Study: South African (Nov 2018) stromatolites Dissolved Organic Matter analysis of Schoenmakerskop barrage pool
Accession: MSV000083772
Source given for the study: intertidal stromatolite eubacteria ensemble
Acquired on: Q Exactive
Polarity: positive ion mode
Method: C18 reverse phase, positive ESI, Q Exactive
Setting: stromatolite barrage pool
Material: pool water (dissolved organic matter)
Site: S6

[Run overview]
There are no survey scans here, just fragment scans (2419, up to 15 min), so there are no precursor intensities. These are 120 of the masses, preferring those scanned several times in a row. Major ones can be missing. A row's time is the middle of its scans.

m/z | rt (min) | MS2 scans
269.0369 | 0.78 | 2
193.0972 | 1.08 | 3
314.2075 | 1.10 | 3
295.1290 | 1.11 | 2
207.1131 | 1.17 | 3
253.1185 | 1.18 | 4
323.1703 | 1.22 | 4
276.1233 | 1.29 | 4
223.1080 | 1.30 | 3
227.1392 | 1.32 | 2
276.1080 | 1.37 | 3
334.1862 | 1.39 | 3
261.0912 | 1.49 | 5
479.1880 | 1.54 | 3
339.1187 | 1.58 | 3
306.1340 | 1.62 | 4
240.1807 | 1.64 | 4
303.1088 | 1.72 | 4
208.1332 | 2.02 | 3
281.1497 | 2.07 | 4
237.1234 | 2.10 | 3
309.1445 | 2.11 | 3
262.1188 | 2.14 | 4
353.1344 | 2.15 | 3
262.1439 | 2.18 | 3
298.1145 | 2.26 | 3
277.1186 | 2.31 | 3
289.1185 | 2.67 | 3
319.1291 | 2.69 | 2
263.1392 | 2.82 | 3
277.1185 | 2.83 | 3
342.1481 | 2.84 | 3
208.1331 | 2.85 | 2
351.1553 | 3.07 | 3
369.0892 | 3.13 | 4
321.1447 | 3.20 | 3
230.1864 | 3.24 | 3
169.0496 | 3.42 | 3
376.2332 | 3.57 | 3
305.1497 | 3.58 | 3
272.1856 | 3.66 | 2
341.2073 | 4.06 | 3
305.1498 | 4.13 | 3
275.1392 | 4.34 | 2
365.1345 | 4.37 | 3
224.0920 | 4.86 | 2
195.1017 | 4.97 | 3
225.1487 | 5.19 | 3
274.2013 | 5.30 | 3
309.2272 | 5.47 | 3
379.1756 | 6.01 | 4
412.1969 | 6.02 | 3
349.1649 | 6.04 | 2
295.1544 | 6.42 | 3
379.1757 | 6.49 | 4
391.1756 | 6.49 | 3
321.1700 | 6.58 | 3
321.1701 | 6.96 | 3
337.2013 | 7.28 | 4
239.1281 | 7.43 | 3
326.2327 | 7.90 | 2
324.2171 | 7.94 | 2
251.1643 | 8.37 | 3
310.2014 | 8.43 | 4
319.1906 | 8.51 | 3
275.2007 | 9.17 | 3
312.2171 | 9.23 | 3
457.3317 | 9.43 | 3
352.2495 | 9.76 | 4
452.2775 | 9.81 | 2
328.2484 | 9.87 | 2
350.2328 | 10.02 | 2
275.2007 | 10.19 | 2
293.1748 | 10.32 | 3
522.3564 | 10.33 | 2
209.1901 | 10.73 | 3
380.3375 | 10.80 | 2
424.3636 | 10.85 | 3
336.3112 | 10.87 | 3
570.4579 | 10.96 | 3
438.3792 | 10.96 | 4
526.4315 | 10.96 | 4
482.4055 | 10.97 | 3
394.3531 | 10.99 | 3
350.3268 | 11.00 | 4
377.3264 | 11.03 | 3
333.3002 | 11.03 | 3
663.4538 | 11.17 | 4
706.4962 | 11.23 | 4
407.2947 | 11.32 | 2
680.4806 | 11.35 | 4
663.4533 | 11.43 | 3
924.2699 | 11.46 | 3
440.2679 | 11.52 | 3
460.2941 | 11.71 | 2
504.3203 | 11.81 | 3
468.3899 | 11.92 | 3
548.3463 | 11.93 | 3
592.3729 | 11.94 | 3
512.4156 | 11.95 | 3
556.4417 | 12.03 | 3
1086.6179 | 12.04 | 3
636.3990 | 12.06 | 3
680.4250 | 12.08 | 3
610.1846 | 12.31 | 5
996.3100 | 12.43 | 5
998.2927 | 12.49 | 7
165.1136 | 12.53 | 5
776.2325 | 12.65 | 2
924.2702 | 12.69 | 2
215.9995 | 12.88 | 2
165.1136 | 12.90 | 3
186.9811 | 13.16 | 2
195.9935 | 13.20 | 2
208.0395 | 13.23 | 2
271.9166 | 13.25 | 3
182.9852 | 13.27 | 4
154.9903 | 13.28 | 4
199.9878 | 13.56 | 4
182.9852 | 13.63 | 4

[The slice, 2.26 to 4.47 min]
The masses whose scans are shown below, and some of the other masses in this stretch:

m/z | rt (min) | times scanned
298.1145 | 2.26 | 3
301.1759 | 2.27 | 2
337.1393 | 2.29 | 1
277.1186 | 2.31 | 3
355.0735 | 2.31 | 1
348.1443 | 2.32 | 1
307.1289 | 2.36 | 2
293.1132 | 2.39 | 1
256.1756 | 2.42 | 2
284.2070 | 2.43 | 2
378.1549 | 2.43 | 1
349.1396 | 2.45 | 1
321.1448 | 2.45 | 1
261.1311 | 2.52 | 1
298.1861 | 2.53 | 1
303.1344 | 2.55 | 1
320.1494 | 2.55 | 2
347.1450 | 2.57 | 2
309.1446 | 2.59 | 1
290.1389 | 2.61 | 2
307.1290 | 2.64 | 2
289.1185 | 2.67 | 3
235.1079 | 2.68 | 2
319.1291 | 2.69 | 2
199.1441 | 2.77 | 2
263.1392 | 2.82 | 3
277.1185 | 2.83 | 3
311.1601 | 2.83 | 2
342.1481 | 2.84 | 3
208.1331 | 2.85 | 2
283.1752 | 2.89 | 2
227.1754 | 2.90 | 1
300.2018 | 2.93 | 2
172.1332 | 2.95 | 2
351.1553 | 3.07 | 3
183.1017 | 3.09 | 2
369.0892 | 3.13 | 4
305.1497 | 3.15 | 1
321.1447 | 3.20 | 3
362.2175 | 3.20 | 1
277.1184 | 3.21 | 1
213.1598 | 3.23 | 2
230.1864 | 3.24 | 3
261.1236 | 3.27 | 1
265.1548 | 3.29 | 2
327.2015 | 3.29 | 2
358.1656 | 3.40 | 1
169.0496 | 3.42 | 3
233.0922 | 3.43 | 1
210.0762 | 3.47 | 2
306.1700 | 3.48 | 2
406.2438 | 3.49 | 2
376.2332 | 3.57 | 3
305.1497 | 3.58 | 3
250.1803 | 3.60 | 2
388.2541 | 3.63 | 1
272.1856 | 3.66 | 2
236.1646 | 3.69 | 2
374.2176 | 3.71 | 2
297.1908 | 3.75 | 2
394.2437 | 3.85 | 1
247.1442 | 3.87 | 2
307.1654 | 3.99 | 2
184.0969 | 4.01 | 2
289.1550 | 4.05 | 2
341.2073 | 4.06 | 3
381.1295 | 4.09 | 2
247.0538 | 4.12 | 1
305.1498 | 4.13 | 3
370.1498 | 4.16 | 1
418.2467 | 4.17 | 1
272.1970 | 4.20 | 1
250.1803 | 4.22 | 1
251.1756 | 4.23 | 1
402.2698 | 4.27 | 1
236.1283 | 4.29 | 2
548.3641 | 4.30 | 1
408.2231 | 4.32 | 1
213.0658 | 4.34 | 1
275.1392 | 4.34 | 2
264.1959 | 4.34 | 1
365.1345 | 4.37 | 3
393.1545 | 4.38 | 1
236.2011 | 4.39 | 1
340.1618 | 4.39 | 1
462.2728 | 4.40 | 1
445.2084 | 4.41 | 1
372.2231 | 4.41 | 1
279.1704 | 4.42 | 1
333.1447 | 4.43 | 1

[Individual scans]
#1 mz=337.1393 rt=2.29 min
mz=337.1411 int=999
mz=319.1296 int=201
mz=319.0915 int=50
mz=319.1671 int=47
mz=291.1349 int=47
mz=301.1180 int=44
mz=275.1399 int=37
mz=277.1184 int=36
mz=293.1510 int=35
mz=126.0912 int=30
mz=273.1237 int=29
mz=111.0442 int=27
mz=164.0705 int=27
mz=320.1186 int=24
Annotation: C16H21N2O6+; most likely C16H20N2O6 as [M+H]+. No structure assigned. Estimated probability 0.81.
Peak assignments: 337.1411: precursor | 319.1296: C16H19N2O5+ | 301.1180: C16H17N2O4+ | 291.1349: C15H19N2O4+ | 277.1184: C14H17N2O4+ | 275.1399: C15H19N2O3+ | 273.1237: C15H17N2O3+ | 164.0705: C9H10NO2+ | 126.0912: C7H12NO+ | 111.0442: C6H7O2+

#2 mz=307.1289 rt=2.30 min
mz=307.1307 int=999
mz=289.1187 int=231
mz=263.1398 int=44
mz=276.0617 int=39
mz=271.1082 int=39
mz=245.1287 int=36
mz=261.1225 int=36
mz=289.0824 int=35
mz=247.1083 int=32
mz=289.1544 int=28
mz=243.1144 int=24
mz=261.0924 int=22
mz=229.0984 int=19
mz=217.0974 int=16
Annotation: Ranked ion formulas (unconfirmed): C15H19N2O5+, score 0.95. If right, neutral C15H18N2O5, [M+H]+. Under C15H19N2O5+: assigned ions: 289.1187 C15H17N2O4+, 271.1082 C15H15N2O3+, 263.1398 C14H19N2O3+, 261.1225 C14H17N2O3+, 247.1083 C13H15N2O3+, 245.1287 C14H17N2O2+, 217.0974 C12H13N2O2+. Neutral losses: H2O to 289.1187, 2 H2O to 271.1082, CO2 to 263.1398, CH2O2 to 261.1225.

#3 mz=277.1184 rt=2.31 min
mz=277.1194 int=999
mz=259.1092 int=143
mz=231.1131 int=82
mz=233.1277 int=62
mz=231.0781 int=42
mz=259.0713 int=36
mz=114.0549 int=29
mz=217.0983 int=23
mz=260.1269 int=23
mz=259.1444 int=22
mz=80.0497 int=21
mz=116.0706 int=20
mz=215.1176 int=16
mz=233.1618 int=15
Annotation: Ion formula C14H17N2O4+; adduct and structure open. A better scan would help confirm this.

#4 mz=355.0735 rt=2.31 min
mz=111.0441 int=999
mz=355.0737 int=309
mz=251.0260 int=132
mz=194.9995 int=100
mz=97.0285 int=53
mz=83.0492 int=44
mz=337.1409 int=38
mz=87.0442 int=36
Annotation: Ranked ion formulas (unconfirmed): C19H16O5P+, score 0.69; C20H16ClO4+, score 0.11. Under C19H16O5P+: fragments: 111.0441 C6H7O2+, 97.0285 C5H5O2+, 83.0492 C5H7O+.

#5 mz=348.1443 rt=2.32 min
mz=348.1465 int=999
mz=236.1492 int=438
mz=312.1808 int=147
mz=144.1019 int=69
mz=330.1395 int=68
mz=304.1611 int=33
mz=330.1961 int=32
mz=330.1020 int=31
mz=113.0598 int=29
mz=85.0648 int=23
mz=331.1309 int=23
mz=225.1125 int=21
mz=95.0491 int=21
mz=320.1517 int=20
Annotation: Fragments with one fitting formula: 144.1019 C7H14NO2+, 113.0598 C6H9O2+, 85.0648 C5H9O+.

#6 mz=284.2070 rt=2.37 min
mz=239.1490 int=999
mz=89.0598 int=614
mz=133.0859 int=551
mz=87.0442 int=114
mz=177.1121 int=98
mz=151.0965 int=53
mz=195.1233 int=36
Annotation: Tentatively 3,6,9,12,15-Pentaoxaheptadecan-1-ol, CCOCCOCCOCCOCCOCCO (C12H26O6, [M+NH4]+). Estimated probability 0.54. Likely class: Organooxygen compounds.
Ranked candidates for C12H26O6 [M+NH4]+: 0.54 3,6,9,12,15-Pentaoxaheptadecan-1-ol, CCOCCOCCOCCOCCOCCO | 0.46 something else
Peak assignments: 239.1490: C10H23O6+ | 151.0965: C6H15O4+ | 89.0598: C4H9O2+ | 87.0442: C4H7O2+

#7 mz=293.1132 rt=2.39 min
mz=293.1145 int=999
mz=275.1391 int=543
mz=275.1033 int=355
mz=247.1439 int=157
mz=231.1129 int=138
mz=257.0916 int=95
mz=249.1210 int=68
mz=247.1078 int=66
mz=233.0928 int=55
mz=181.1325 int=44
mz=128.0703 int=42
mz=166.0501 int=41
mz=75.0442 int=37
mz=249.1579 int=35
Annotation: Ion formula C14H17N2O5+; adduct and structure open. A better scan would help confirm this.

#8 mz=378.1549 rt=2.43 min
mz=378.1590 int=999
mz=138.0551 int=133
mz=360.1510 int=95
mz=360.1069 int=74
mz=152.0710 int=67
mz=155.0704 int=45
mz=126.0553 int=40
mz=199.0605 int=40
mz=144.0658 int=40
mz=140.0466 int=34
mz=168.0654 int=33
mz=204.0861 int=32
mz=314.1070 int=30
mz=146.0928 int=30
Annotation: Fragments with one fitting formula: 168.0654 C8H10NO3+, 155.0704 C8H11O3+, 152.0710 C8H10NO2+, 146.0928 C5H12N3O2+, 144.0658 C6H10NO3+, 138.0551 C7H8NO2+, 126.0553 C6H8NO2+.

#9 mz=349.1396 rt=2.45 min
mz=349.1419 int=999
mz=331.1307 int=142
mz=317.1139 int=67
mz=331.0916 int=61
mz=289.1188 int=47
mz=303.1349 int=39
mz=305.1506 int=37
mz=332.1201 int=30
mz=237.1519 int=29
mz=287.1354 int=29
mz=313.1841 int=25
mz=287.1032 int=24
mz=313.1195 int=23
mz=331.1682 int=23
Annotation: Neutral losses: CH4O to 317.1139, CO2 to 305.1506, CH2O2 to 303.1349, C2H4O2 to 289.1188.

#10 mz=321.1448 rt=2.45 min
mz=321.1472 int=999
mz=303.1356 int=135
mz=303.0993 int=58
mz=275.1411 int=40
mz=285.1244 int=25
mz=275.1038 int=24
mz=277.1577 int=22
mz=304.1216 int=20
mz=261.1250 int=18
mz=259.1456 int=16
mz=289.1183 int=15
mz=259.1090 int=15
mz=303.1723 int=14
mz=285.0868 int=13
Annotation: Neutral losses: CH4O to 289.1183, 2 H2O to 285.1244, C2H6O to 275.1038.

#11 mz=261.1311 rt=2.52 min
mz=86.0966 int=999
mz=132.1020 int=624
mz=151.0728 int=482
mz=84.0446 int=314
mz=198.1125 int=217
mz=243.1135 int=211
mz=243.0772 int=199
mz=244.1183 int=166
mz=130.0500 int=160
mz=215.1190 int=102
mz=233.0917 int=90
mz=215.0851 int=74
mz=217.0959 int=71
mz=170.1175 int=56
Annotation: Fragments with one fitting formula: 170.1175 C9H16NO2+, 132.1020 C6H14NO2+, 86.0966 C5H12N+, 84.0446 C4H6NO+.

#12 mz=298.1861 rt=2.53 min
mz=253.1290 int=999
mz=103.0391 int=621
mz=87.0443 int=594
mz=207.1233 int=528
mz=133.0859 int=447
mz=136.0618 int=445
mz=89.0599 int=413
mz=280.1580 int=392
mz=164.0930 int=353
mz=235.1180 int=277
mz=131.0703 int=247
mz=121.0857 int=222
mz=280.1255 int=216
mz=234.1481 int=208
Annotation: Ion formula probably C12H28NO7+. Estimated probability 0.60.
Peak assignments: 253.1290: C10H21O7+ | 235.1180: C10H19O6+ | 207.1233: C9H19O5+ | 131.0703: C6H11O3+ | 103.0391: C4H7O3+ | 89.0599: C4H9O2+ | 87.0443: C4H7O2+

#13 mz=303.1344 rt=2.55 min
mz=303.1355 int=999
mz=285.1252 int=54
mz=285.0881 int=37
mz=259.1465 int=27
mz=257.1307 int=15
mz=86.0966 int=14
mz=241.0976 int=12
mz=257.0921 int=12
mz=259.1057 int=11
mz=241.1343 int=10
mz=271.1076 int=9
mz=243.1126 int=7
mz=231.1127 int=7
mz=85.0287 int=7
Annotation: Ion formula C16H19N2O4+; adduct and structure open.

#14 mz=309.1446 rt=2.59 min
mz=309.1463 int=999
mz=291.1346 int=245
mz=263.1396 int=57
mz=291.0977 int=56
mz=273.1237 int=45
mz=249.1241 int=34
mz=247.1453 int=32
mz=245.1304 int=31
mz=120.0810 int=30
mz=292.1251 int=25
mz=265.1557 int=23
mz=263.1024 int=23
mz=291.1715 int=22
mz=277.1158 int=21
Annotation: Ion formula C15H21N2O5+; adduct and structure open. A better scan would help confirm this. Estimated probability 0.95.
Peak assignments: 309.1463: precursor | 291.1346: C15H19N2O4+ | 273.1237: C15H17N2O3+ | 263.1396: C14H19N2O3+ | 263.1024: C13H15N2O4+ | 249.1241: C13H17N2O3+ | 120.0810: C8H10N+

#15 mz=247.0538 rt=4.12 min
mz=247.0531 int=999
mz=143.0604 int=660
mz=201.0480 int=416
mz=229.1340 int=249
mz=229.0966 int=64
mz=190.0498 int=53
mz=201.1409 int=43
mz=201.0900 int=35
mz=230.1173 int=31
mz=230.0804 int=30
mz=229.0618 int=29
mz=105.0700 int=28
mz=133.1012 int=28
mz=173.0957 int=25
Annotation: Tentatively Dihydrocamalexic acid, O=C(O)C1CSC(c2c[nH]c3ccccc23)=N1 (C12H10N2O2S, [M+H]+). Estimated probability 0.57.
Ranked candidates for C12H10N2O2S [M+H]+: 0.57 Dihydrocamalexic acid, O=C(O)C1CSC(c2c[nH]c3ccccc23)=N1 | 0.03 O=C(O)C1CSC(c2cccc3[nH]ccc23)=N1 | 0.40 something else
Peak assignments: 247.0531: precursor | 201.0480: C11H9N2S+ | 143.0604: C9H7N2+ | 105.0700: C8H9+

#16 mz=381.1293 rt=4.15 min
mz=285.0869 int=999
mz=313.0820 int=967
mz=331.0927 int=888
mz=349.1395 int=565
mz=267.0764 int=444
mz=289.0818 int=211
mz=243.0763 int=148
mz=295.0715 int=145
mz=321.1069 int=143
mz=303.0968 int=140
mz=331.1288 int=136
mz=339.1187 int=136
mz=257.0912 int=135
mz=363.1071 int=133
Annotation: C17H21N2O8+; most likely C17H20N2O8 as [M+H]+. No structure assigned. Estimated probability 0.87.
Peak assignments: 339.1187: C15H19N2O7+ | 331.0927: C16H15N2O6+ | 313.0820: C16H13N2O5+ | 303.0968: C15H15N2O5+ | 295.0715: C16H11N2O4+ | 289.0818: C14H13N2O5+ | 285.0869: C15H13N2O4+ | 267.0764: C15H11N2O3+ | 257.0912: C14H13N2O3+ | 243.0763: C13H11N2O3+

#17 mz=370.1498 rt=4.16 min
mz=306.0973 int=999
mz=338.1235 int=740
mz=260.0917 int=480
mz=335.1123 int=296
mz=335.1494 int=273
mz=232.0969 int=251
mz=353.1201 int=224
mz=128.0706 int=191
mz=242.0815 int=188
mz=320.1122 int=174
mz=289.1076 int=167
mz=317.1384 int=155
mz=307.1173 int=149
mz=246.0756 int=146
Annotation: Ion formula probably C17H24NO8+. A better scan would help confirm this. Estimated probability 0.84.
Peak assignments: 338.1235: C16H20NO7+ | 335.1123: C17H19O7+ | 320.1122: C16H18NO6+ | 307.1173: C16H19O6+ | 306.0973: C15H16NO6+ | 289.1076: C16H17O5+ | 260.0917: C14H14NO4+ | 242.0815: C14H12NO3+ | 232.0969: C13H14NO3+

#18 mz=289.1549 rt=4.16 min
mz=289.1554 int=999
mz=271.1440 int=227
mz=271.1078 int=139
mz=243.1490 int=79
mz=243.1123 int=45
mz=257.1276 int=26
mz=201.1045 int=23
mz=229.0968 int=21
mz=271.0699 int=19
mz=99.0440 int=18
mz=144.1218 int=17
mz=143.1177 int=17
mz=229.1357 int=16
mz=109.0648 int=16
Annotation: Ion formula probably C16H21N2O3+. Estimated probability 0.82.
Peak assignments: 289.1554: precursor | 271.1440: C16H19N2O2+ | 257.1276: C15H17N2O2+ | 243.1490: C15H19N2O+ | 243.1123: C14H15N2O2+ | 229.0968: C13H13N2O2+ | 143.1177: C7H15N2O+ | 109.0648: C7H9O+ | 99.0440: C5H7O2+

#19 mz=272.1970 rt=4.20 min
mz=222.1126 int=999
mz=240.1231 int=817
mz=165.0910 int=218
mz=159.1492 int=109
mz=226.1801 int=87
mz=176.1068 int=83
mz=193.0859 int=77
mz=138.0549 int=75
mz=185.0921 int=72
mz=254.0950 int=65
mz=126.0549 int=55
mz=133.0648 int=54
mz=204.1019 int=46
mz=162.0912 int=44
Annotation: Ion formula probably C13H26N3O3+. A better scan would help confirm this. Much of the strong signal is not assigned to this ion.

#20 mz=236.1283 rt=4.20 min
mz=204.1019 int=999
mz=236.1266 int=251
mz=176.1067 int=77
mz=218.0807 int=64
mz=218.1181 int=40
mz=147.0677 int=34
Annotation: C13H18NO3+; most likely C13H17NO3 as [M+H]+. No structure assigned. Estimated probability 0.88.
Peak assignments: 236.1266: precursor | 204.1019: C12H14NO2+ | 176.1067: C11H14NO+

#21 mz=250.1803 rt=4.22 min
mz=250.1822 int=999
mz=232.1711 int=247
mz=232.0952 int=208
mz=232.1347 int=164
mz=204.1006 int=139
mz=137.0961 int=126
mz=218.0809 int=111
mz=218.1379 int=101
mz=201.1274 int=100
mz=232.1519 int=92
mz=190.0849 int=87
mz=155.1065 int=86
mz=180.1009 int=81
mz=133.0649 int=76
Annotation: Fragments with one fitting formula: 155.1065 C9H15O2+, 137.0961 C9H13O+.

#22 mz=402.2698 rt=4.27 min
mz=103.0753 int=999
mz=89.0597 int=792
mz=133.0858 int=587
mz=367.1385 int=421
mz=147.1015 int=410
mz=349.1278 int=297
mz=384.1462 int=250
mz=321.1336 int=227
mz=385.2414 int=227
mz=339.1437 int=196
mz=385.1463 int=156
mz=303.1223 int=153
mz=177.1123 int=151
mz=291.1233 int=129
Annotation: Tentatively COCCOCCOCCOCCOCCOCCOCCOCCO or a related isomer (C17H36O9, [M+NH4]+). Estimated probability 0.51.
Ranked candidates for C17H36O9 [M+NH4]+: 0.36 COCCOCCOCCOCCOCCOCCOCCOCCO | 0.64 something else
Peak assignments: 177.1123: C8H17O4+ | 147.1015: C7H15O3+ | 103.0753: C5H11O2+ | 89.0597: C4H9O2+

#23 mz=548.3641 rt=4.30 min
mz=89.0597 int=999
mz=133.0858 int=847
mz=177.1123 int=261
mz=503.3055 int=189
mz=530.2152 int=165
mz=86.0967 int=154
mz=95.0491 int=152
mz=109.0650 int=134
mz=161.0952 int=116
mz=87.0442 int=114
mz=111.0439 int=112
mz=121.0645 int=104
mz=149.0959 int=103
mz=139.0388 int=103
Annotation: Ion formula probably C24H54NO12+. Estimated probability 0.51.
Peak assignments: 503.3055: C22H47O12+ | 177.1123: C8H17O4+ | 161.0952: C11H13O+ | 149.0959: C10H13O+ | 139.0388: C7H7O3+ | 121.0645: C8H9O+ | 111.0439: C6H7O2+ | 109.0650: C7H9O+ | 95.0491: C6H7O+ | 89.0597: C4H9O2+ | 87.0442: C4H7O2+ | 86.0967: C5H12N+

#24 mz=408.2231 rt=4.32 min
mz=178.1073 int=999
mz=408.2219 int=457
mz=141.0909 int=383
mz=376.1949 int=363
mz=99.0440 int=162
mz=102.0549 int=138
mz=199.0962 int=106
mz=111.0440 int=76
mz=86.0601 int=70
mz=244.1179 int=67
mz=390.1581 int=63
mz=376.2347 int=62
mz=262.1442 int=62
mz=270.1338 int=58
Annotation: Ion formula probably C18H34NO9+. Estimated probability 0.59.
Peak assignments: 408.2219: precursor | 262.1442: C15H20NO3+ | 244.1179: C11H18NO5+ | 199.0962: C10H15O4+ | 178.1073: C7H16NO4+ | 141.0909: C8H13O2+ | 111.0440: C6H7O2+ | 102.0549: C4H8NO2+ | 99.0440: C5H7O2+ | 86.0601: C4H8NO+

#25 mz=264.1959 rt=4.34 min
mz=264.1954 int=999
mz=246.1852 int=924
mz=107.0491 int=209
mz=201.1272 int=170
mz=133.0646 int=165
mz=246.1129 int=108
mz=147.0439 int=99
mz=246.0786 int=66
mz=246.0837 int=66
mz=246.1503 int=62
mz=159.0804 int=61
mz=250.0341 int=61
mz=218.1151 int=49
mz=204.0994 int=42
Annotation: Ion formula C16H26NO2+; adduct and structure open. A better scan would help confirm this. Estimated probability 0.95.
Peak assignments: 264.1954: precursor | 246.1852: C16H24NO+ | 201.1272: C14H17O+ | 133.0646: C9H9O+ | 107.0491: C7H7O+

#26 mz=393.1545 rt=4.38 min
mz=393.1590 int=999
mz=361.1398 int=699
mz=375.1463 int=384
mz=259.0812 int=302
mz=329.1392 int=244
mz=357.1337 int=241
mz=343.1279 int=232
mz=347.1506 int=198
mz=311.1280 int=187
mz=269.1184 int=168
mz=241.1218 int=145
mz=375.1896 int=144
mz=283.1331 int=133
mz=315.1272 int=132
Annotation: Neutral losses: 2 H2O to 357.1337, CH2O2 + H2O to 329.1392.

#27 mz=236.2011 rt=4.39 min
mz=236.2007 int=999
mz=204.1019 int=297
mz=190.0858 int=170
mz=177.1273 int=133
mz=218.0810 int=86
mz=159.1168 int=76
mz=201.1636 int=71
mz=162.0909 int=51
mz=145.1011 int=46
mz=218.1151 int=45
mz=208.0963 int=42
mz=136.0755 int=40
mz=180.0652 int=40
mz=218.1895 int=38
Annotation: Ion formula probably C15H26NO+.

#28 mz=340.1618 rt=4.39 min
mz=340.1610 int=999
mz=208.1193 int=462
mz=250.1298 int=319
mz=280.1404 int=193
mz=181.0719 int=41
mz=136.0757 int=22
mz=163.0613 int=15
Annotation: Neutral losses: C2H4O2 to 280.1404, C5H8O4 to 208.1193.

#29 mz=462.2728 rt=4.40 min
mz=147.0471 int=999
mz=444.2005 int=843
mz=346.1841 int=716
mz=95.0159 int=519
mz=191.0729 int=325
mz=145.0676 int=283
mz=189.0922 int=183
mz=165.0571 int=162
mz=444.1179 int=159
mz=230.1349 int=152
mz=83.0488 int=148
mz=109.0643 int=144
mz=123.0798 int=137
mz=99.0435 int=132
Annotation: Fragments with one fitting formula: 109.0643 C7H9O+, 83.0488 C5H7O+.

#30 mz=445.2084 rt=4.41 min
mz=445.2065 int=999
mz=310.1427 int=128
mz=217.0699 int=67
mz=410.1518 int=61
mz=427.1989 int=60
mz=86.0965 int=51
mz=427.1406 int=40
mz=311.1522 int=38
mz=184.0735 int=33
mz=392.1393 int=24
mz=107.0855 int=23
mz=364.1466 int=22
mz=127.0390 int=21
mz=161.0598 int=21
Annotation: Fragments with one fitting formula: 127.0390 C6H7O3+, 107.0855 C8H11+, 86.0965 C5H12N+.

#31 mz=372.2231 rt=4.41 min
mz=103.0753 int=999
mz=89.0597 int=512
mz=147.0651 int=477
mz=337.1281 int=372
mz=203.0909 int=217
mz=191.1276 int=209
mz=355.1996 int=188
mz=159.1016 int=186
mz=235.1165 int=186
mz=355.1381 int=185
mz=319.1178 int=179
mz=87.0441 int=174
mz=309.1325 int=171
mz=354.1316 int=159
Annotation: C15H34NO9+; most likely C15H30O9 as [M+NH4]+. No structure assigned. Estimated probability 0.75.
Peak assignments: 203.0909: C9H15O5+ | 191.1276: C9H19O4+ | 159.1016: C8H15O3+ | 147.0651: C6H11O4+ | 103.0753: C5H11O2+ | 89.0597: C4H9O2+ | 87.0441: C4H7O2+

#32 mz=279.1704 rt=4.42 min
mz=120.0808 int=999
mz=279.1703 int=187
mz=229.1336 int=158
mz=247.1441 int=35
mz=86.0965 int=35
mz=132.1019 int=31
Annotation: Tentatively H-Phe-Leu-OH, CC(C)CC(NC(=O)C(N)Cc1ccccc1)C(=O)O or a related isomer (C15H22N2O3, [M+H]+). Estimated probability 0.53.
Peak assignments: 279.1703: precursor | 229.1336: C14H17N2O+ | 120.0808: C8H10N+

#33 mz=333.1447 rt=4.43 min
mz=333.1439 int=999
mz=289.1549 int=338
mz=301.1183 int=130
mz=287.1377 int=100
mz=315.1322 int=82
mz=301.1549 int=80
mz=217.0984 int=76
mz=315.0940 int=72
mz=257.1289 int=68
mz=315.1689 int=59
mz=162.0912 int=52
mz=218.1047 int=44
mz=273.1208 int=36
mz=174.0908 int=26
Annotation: Ion formula probably C17H21N2O5+. Estimated probability 0.59.
Peak assignments: 333.1439: precursor | 301.1183: C16H17N2O4+ | 289.1549: C16H21N2O3+ | 257.1289: C15H17N2O2+ | 218.1047: C12H14N2O2+• | 174.0908: C11H12NO+ | 162.0912: C10H12NO+

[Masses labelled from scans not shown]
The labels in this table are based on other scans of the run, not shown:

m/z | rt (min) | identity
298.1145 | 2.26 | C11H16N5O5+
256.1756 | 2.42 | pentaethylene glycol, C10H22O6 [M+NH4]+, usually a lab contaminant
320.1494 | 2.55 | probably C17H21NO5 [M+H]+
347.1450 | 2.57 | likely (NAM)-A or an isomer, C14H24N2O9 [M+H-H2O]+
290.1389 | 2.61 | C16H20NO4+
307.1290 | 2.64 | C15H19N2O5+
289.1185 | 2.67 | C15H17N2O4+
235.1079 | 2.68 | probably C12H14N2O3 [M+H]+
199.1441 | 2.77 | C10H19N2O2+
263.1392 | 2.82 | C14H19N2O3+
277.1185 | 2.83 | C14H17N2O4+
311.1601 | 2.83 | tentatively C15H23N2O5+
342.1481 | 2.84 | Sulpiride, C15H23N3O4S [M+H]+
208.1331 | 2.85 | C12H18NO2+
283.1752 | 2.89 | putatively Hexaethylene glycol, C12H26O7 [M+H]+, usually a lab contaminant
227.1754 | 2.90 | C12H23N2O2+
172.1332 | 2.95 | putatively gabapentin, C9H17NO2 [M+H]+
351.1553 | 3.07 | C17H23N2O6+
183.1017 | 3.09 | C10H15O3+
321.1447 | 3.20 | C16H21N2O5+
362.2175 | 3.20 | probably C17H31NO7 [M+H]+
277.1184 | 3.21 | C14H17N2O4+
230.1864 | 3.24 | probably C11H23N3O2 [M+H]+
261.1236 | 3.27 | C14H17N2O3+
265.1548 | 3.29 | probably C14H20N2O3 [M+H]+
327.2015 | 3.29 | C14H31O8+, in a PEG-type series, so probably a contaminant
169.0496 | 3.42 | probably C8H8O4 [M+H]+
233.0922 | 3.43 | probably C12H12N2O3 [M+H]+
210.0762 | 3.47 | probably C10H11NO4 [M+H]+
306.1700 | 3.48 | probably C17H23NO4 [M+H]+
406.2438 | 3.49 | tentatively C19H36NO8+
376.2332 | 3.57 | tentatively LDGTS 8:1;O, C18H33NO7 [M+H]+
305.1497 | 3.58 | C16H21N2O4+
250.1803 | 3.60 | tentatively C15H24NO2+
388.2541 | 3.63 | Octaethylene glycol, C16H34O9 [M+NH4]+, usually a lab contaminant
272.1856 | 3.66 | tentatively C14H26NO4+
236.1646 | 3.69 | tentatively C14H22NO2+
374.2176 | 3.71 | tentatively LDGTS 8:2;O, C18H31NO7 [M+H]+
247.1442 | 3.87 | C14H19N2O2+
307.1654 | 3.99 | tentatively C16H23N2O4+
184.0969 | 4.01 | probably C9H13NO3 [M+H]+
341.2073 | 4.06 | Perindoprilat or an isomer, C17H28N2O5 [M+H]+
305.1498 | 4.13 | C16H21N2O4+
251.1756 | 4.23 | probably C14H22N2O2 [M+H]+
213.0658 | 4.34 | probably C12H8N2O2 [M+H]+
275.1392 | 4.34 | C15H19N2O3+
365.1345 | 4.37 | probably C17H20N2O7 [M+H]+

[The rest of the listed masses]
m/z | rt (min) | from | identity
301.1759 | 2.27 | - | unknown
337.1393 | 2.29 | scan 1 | probably C16H20N2O6 [M+H]+
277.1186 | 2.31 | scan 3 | probably C14H17N2O4+
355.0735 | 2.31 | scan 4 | unknown
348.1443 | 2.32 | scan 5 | unknown
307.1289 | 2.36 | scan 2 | unknown
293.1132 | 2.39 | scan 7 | probably C14H17N2O5+
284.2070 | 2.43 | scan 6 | tentatively 3,6,9,12,15-Pentaoxaheptadecan-1-ol, C12H26O6 [M+NH4]+, usually a lab contaminant
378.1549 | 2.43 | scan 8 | unknown
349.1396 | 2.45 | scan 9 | unknown
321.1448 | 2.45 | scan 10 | unknown
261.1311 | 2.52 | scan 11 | unknown
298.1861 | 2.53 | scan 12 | tentatively C12H28NO7+
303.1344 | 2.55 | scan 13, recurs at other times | probably C16H19N2O4+ (perhaps background, or a peak's tail)
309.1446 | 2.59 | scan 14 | probably C15H21N2O5+
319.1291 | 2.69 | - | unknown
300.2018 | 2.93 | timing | probably [M+NH4]+ of the molecule that gives 283.1752 (putatively Hexaethylene glycol), usually a lab contaminant
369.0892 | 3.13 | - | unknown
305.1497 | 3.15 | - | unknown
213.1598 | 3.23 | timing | probably [M+H-NH3]+ of the molecule that gives 230.1864 (C11H23N3O2)
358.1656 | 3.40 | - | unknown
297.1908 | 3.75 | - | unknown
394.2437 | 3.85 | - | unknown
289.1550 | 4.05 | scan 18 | tentatively C16H21N2O3+
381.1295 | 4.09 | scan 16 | probably C17H20N2O8 [M+H]+
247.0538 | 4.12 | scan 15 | tentatively Dihydrocamalexic acid, C12H10N2O2S [M+H]+
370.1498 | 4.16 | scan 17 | tentatively C17H24NO8+
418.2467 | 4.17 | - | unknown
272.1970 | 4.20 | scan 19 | tentatively C13H26N3O3+ (the spectrum may be mixed)
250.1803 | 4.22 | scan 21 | unknown
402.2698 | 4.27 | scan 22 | tentatively COCCOCCOCCOCCOCCOCCOCCOCCO or an isomer, C17H36O9 [M+NH4]+, usually a lab contaminant
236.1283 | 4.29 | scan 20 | probably C13H17NO3 [M+H]+
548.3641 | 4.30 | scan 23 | tentatively C24H54NO12+, in a PEG-type series, so probably a contaminant
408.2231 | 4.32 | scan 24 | tentatively C18H34NO9+
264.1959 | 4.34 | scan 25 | probably C16H26NO2+
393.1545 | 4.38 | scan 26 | unknown
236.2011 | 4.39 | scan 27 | tentatively C15H26NO+
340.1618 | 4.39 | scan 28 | unknown
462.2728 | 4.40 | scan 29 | unknown
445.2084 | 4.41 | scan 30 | unknown
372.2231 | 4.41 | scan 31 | probably C15H30O9 [M+NH4]+
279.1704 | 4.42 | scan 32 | tentatively H-Phe-Leu-OH or an isomer, C15H22N2O3 [M+H]+
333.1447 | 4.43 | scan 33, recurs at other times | tentatively C17H21N2O5+ (perhaps background, or a peak's tail)

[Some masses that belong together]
- At 2.89 min, 2 masses probably come from one molecule, putatively Hexaethylene glycol (C12H26O7), usually a lab contaminant: 283.1752 [M+H]+ and 300.2018 [M+NH4]+.
- At 3.24 min, 2 masses probably come from one molecule, C11H23N3O2: 230.1864 [M+H]+ and 213.1598 [M+H-NH3]+.